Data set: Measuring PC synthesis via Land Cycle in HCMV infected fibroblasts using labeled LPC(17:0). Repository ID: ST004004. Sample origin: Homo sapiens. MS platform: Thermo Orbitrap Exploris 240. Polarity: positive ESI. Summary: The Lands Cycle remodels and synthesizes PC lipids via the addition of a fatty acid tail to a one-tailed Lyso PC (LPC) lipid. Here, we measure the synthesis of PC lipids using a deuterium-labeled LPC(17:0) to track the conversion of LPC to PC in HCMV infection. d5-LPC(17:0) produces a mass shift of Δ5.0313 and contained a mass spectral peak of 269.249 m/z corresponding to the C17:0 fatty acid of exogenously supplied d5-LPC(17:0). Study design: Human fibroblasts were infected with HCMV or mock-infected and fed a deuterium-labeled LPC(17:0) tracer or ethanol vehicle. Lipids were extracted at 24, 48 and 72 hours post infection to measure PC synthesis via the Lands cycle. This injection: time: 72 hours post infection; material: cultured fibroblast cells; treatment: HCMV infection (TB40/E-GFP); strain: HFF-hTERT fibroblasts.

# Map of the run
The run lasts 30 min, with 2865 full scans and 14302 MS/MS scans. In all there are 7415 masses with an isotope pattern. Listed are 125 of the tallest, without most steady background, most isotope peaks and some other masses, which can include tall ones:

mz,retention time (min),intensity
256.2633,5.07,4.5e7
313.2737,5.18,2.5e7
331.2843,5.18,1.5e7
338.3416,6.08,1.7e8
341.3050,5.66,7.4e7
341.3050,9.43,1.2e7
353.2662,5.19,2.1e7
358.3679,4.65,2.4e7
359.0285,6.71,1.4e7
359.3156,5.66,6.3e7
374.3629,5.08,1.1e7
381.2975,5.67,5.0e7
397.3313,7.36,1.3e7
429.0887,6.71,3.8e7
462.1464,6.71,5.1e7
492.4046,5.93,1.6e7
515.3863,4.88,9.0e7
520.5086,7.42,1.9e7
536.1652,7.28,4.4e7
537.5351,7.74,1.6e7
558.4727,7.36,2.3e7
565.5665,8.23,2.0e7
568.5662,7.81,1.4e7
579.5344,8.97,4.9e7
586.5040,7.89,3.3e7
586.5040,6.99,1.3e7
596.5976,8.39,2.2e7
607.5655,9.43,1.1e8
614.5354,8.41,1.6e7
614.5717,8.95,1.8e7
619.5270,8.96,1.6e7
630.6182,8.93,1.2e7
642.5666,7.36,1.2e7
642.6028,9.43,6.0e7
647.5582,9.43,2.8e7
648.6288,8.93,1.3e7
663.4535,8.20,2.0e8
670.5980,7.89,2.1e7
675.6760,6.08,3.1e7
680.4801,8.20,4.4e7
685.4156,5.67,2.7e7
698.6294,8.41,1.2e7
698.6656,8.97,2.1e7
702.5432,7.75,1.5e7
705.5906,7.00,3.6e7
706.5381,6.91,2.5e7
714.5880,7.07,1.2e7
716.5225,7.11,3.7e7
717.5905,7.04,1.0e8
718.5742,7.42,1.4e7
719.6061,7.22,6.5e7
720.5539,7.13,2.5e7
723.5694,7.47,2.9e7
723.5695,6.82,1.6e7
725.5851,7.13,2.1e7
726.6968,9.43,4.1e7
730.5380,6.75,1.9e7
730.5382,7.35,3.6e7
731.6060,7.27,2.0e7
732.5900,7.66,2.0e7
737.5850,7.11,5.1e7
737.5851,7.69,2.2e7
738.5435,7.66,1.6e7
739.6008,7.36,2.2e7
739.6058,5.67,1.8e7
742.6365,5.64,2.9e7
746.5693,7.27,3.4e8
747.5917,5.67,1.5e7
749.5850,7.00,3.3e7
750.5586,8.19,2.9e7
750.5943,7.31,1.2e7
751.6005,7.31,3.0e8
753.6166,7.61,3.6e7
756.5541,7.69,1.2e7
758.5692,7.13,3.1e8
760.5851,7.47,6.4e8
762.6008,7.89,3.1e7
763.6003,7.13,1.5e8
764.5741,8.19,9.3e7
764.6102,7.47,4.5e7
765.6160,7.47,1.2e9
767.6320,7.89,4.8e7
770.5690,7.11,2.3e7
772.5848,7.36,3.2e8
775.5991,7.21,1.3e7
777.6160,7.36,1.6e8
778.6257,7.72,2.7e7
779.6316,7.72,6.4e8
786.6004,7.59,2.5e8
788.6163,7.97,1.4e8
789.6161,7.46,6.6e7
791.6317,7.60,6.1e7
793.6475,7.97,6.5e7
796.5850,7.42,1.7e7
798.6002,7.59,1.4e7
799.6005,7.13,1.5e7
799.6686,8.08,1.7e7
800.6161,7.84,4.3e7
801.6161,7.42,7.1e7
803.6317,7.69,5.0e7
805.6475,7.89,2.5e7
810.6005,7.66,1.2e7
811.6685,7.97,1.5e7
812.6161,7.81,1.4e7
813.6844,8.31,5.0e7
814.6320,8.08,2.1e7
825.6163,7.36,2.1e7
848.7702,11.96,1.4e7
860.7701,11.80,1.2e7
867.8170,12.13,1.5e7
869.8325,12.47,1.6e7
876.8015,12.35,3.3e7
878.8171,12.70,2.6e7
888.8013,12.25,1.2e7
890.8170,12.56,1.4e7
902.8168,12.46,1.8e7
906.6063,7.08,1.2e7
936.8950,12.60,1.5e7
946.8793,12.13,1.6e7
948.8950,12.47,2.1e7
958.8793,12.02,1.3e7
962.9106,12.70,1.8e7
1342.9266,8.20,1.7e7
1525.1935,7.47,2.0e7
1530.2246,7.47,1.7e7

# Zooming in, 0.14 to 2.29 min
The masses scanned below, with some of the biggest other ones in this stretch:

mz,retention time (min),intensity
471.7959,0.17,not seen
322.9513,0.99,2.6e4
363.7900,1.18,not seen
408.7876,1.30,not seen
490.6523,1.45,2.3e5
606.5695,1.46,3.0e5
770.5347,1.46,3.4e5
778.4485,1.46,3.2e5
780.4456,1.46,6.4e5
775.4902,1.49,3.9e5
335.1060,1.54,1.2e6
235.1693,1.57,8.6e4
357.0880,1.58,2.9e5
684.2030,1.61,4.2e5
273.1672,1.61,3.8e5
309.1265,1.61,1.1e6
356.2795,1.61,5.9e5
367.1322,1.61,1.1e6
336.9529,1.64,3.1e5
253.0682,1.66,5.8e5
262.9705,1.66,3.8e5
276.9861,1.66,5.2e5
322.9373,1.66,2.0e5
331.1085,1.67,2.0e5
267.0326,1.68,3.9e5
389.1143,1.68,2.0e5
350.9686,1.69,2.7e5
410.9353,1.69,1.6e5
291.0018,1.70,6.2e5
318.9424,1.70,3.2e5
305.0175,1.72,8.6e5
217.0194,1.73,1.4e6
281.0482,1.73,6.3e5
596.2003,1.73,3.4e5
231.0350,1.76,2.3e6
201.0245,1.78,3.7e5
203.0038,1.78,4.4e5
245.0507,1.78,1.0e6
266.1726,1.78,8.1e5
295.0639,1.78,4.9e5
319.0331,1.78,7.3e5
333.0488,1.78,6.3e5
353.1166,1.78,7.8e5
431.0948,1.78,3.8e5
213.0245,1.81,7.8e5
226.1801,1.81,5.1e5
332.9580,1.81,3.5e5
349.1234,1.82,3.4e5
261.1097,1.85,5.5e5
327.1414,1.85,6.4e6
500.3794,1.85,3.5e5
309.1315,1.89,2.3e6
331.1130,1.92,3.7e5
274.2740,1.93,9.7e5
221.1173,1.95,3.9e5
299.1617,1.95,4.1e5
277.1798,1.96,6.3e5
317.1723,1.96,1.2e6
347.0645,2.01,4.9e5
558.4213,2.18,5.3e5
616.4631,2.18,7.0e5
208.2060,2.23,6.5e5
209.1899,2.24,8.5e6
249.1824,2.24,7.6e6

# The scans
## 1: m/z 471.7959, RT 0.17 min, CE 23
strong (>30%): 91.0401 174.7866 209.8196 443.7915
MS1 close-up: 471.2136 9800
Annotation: Likely inorganic or metal-containing ion. Confidence 0.65.

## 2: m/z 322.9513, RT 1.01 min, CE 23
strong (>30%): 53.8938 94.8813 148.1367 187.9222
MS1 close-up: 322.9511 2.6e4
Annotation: Likely inorganic or metal-containing ion. Confidence 0.65.

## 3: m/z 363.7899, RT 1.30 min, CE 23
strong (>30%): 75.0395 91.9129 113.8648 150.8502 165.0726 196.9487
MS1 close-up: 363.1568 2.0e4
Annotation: Likely inorganic or metal-containing ion. Confidence 0.65.

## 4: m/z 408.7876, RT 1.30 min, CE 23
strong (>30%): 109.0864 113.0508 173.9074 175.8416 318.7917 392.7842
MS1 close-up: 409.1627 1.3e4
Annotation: Likely inorganic or metal-containing ion. Confidence 0.65.

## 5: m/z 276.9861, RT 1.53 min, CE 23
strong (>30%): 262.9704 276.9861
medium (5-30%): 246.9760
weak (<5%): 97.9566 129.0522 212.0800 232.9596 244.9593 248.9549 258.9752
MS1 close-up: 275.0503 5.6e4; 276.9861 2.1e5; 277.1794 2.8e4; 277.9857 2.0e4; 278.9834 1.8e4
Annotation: Likely inorganic or metal-containing ion. Confidence 0.80.

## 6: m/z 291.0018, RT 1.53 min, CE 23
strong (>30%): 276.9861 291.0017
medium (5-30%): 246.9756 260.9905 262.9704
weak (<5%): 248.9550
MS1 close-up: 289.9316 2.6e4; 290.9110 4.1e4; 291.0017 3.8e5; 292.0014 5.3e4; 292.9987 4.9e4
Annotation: Likely inorganic or metal-containing ion. Confidence 0.80.

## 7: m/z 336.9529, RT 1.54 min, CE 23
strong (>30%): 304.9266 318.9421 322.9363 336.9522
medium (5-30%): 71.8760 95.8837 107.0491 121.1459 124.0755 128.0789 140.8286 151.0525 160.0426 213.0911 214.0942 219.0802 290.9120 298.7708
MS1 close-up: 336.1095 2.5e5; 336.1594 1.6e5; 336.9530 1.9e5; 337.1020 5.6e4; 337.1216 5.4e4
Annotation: Likely inorganic or metal-containing ion. Confidence 0.80.

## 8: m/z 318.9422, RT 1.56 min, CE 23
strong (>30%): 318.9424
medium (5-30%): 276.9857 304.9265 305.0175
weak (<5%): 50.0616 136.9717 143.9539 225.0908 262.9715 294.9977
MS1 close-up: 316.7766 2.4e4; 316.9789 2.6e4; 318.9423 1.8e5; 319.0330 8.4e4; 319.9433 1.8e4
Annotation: Likely inorganic or metal-containing ion. A better scan would help confirm this. Confidence 0.78.

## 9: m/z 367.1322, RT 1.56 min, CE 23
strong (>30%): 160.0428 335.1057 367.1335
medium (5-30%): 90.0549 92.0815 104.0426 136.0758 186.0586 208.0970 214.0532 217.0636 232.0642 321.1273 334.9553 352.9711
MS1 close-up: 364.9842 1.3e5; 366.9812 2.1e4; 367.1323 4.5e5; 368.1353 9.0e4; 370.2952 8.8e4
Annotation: [M+H]+ of C17H22N2O5S, probably COC(=O)C(NC(=O)Cc1ccccc1)C1NC(C(=O)O)C(C)(C)S1. Confidence 0.73.
Annotated peaks: 367.1335 precursor; 335.1057 C16H19N2O4S+; 321.1273 C16H21N2O3S+; 232.0642 C9H14NO4S+; 217.0636 C8H13N2O3S+; 214.0532 C9H12NO3S+; 208.0970 C11H14NO3+; 186.0586 C8H12NO2S+; 160.0428 C6H10NO2S+; 136.0758 C8H10NO+; 90.0549 C3H8NO2+
Possible structures for C17H22N2O5S [M+H]+ (probability): COC(=O)C(NC(=O)Cc1ccccc1)C1NC(C(=O)O)C(C)(C)S1 (0.73); other (0.27)

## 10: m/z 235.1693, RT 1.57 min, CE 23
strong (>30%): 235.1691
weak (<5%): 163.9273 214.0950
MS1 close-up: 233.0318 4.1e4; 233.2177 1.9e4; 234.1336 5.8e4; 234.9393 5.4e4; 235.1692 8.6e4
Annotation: Tentative composition C15H23O2+. A better scan would help confirm this.

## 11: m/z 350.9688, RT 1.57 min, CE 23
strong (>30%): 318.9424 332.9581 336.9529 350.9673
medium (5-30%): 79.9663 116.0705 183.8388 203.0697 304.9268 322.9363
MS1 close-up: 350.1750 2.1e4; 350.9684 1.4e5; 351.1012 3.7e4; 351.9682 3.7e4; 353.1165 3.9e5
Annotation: Likely inorganic or metal-containing ion. Confidence 0.80.

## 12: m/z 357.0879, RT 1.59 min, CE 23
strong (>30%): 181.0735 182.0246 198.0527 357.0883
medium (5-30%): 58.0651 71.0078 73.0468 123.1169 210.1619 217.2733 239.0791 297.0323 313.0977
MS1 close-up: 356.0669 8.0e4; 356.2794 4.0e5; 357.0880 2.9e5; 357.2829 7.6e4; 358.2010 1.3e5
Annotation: [M+Na]+ of C16H18N2O4S; a weak lead is Penicillin G, CC1(C)SC2C(NC(=O)Cc3ccccc3)C(=O)N2C1C(=O)O or something close to it. Confidence 0.62.
Annotated peaks: 357.0883 precursor; 313.0977 C15H18N2NaO2S+; 239.0791 C12H12N2NaO2+; 198.0527 C10H9NNaO2+; 181.0735 C10H10N2Na+; 123.1169 C9H15+; 58.0651 C3H8N+
Possible structures for C16H18N2O4S [M+Na]+ (probability): Penicillin G, CC1(C)SC2C(NC(=O)Cc3ccccc3)C(=O)N2C1C(=O)O (0.45); benzylpenillic acid, CC1(C)SC2C(C(=O)O)N=C(Cc3ccccc3)N2C1C(=O)O (0.08); CC1(C)SC(C2N=C(Cc3ccccc3)OC2=O)NC1C(=O)O (0.06); COC1(N=Cc2ccccc2)C(=O)N2C(C(=O)O)C(C)(C)SC21 (0.05); CC(C)(S)C1C(=O)OC2C(NC(=O)Cc3ccccc3)C(=O)N21 (0.03); other (0.33)

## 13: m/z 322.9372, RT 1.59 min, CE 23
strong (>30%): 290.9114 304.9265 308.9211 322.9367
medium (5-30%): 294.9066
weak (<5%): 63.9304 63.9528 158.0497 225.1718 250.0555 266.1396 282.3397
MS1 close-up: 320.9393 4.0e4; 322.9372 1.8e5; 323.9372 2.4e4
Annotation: Likely inorganic or metal-containing ion. Confidence 0.80.

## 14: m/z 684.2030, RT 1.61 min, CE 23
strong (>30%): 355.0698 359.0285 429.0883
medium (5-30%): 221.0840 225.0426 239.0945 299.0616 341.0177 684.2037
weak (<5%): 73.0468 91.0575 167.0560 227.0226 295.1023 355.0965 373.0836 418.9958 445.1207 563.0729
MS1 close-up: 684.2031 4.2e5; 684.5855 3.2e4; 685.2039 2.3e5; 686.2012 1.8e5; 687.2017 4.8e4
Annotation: Likely siloxane background ion. Confidence 0.95.

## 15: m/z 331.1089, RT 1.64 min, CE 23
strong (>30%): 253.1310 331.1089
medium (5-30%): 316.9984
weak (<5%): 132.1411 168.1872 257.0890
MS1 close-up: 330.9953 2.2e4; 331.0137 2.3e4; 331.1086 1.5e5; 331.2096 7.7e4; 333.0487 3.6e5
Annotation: [M+Na]+ of C15H20N2O3S, probably benzylpenilloic acid, CC1(C)SC(CNC(=O)Cc2ccccc2)NC1C(=O)O. Another ion of the same compound would help confirm this. Confidence 0.72.
Annotated peaks: 331.1089 precursor; 253.1310 C14H18N2NaO+

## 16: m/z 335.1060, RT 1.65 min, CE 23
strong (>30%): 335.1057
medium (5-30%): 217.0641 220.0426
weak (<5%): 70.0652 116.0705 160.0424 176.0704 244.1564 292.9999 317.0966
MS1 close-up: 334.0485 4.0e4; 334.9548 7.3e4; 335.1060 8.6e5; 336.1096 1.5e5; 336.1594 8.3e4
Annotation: Appears at about the same time as scan 9, which has this ion among its fragments, so it may be a piece broken off in the ion source. From this scan alone: C16H18N2O4S, seen as [M+H]+. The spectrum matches Penicillin G, CC1(C)SC2C(N=C(O)Cc3ccccc3)C(=O)N2C1C(=O)O (MSI level 2). No standard was run, so an isomer is possible.
Annotated peaks: 335.1057 precursor; 220.0426 C11H10NO2S+; 217.0641 C8H13N2O3S+; 176.0704 C10H10NO2+; 160.0424 C6H10NO2S+; 116.0705 C5H10NO2+; 70.0652 C4H8N+

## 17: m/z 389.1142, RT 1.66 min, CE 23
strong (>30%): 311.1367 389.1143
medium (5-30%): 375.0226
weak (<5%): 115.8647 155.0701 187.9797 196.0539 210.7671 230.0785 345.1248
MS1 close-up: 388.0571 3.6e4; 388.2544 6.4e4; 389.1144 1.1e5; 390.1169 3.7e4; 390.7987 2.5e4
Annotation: Appears at about the same time as scan 9, and together they fit one molecule, C17H22N2O5S, as [M+H]+ there and [M+Na]+ here. [M+Na]+ of C17H22N2O5S; best candidate, uncertain: COC(=O)C(NC(=O)Cc1ccccc1)C1NC(C(=O)O)C(C)(C)S1. Another ion of the same compound would help confirm this. Confidence 0.67.
Annotated peaks: 389.1143 precursor; 345.1248 C16H22N2NaO3S+; 311.1367 C16H20N2NaO3+; 230.0785 C11H13NNaO3+; 155.0701 C8H11O3+

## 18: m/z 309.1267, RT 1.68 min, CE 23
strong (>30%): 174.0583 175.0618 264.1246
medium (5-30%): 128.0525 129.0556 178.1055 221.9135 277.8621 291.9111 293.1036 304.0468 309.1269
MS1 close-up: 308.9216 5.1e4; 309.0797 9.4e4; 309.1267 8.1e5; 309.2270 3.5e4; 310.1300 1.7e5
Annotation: Comes out with scan 15, and together they fit one molecule, C15H20N2O3S, as [M+Na]+ there and [M+H]+ here. [M+H]+ of C15H20N2O3S, probably benzylpenilloic acid, CC1(C)SC(CNC(=O)Cc2ccccc2)NC1C(=O)O. A better scan would help confirm this. Confidence 0.72.
Annotated peaks: 309.1269 precursor; 175.0618 C10H9NO2+•; 174.0583 C7H12NO2S+; 128.0525 C6H10NS+
Possible structures for C15H20N2O3S [M+H]+ (probability): benzylpenilloic acid, CC1(C)SC(CNC(=O)Cc2ccccc2)NC1C(=O)O (0.72); other (0.28)

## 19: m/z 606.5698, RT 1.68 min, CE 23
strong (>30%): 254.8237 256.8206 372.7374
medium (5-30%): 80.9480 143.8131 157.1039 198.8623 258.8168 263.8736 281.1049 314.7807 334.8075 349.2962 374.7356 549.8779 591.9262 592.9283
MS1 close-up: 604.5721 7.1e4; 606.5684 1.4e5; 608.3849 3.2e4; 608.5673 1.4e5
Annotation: Likely inorganic or metal-containing ion. Confidence 0.80.

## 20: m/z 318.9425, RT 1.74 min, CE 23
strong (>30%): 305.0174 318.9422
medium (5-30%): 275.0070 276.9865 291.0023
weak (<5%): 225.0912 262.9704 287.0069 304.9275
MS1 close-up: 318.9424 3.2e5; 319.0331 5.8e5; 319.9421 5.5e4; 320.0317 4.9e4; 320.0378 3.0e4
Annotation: Likely inorganic or metal-containing ion. A better scan would help confirm this. Confidence 0.78. The spectrum may be mixed.

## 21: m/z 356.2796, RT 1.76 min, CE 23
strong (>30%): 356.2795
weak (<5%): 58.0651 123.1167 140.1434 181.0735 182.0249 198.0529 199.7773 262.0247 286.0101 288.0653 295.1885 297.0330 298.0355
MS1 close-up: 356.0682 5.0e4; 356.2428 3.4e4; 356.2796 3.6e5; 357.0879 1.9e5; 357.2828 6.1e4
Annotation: C20H38NO4+; most likely C20H37NO4 as [M+H]+. No structure assigned.

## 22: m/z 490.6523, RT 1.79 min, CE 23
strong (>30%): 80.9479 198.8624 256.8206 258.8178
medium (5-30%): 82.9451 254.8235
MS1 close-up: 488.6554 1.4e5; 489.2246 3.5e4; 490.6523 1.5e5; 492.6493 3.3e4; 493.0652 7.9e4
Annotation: Likely inorganic or metal-containing ion. Confidence 0.80.

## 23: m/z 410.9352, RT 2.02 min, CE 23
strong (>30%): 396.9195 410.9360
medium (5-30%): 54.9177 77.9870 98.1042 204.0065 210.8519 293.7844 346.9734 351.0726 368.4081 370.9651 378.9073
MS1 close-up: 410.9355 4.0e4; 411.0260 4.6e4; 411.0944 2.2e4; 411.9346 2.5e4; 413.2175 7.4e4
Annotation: Likely inorganic or metal-containing ion. Confidence 0.65. The spectrum may be mixed.

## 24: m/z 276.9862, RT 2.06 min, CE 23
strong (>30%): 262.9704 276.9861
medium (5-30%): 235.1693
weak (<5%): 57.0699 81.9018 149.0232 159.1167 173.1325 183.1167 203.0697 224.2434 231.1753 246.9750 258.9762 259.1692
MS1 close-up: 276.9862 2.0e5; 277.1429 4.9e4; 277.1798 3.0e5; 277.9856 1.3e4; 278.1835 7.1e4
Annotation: Likely inorganic or metal-containing ion. A better scan would help confirm this. Confidence 0.78. The spectrum may be mixed.

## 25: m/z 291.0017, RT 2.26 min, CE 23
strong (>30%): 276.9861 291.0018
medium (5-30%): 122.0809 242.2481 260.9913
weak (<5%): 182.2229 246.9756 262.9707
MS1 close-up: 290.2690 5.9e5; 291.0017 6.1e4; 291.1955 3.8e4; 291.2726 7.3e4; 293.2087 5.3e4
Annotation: Likely inorganic or metal-containing ion. Confidence 0.80. The spectrum may be mixed.

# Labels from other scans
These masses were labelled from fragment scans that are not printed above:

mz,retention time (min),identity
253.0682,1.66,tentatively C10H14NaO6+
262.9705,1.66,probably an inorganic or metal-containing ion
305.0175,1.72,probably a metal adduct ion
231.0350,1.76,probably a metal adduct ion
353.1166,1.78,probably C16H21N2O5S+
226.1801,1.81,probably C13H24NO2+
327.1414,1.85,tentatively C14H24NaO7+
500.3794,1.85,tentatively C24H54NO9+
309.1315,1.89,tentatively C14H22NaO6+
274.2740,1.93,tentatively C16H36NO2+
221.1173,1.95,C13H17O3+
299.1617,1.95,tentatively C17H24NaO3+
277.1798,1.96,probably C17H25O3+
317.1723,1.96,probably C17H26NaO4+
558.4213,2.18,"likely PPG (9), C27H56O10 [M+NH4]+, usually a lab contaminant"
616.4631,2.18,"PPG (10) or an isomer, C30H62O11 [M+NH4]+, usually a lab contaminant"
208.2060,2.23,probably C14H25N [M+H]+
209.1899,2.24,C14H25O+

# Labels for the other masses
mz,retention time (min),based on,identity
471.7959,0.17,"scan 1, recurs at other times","probably an inorganic or metal-containing ion (not in the survey scan, so doubtful) (perhaps background, or a peak's tail)"
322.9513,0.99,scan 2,probably an inorganic or metal-containing ion
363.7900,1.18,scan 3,"probably an inorganic or metal-containing ion (not in the survey scan, so doubtful)"
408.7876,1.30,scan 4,"probably an inorganic or metal-containing ion (not in the survey scan, so doubtful)"
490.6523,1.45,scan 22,probably an inorganic or metal-containing ion
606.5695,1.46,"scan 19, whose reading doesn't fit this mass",not assigned
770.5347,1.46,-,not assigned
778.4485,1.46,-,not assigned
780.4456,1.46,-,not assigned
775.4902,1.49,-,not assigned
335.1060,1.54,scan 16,"putatively Penicillin G, C16H18N2O4S [M+H]+"
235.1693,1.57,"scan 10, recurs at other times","tentatively C15H23O2+ (perhaps background, or a peak's tail)"
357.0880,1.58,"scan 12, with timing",probably [M+Na]+ of the molecule that gives 335.1060 (putatively Penicillin G)
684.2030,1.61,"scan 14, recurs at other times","probably a siloxane background ion (perhaps background, or a peak's tail)"
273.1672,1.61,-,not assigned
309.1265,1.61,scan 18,"likely benzylpenilloic acid, C15H20N2O3S [M+H]+"
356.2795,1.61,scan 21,probably C20H37NO4 [M+H]+
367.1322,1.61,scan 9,"likely COC(=O)C(NC(=O)Cc1ccccc1)C1NC(C(=O)O)C(C)(C)S1, C17H22N2O5S [M+H]+"
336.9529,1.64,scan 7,probably an inorganic or metal-containing ion
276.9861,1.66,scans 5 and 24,probably an inorganic or metal-containing ion
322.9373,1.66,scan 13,probably an inorganic or metal-containing ion
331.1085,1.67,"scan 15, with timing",probably [M+Na]+ of the molecule that gives 309.1265 (likely benzylpenilloic acid)
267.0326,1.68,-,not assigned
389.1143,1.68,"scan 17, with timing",probably [M+Na]+ of the molecule that gives 367.1322 (C17H22N2O5S)
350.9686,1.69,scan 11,probably an inorganic or metal-containing ion
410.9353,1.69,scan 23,probably an inorganic or metal-containing ion
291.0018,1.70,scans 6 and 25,probably an inorganic or metal-containing ion
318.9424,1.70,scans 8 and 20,probably an inorganic or metal-containing ion
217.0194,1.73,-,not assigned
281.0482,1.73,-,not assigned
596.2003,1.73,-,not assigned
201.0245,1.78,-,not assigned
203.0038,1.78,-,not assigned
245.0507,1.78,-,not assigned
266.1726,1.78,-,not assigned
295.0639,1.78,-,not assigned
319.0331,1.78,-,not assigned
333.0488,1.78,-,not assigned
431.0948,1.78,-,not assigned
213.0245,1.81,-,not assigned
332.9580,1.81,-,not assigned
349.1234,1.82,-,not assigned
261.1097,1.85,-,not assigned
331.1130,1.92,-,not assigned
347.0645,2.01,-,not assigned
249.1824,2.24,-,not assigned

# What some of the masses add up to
- At 1.54 min, 2 masses probably come from one molecule, putatively Penicillin G (C16H18N2O4S): 335.1060 [M+H]+ and 357.0880 [M+Na]+.
- At 1.61 min, 2 masses probably come from one molecule, likely COC(=O)C(NC(=O)Cc1ccccc1)C1NC(C(=O)O)C(C)(C)S1 (C17H22N2O5S): 367.1322 [M+H]+ and 389.1143 [M+Na]+.
- At 1.61 min, 2 masses probably come from one molecule, likely benzylpenilloic acid (C15H20N2O3S): 309.1265 [M+H]+ and 331.1085 [M+Na]+.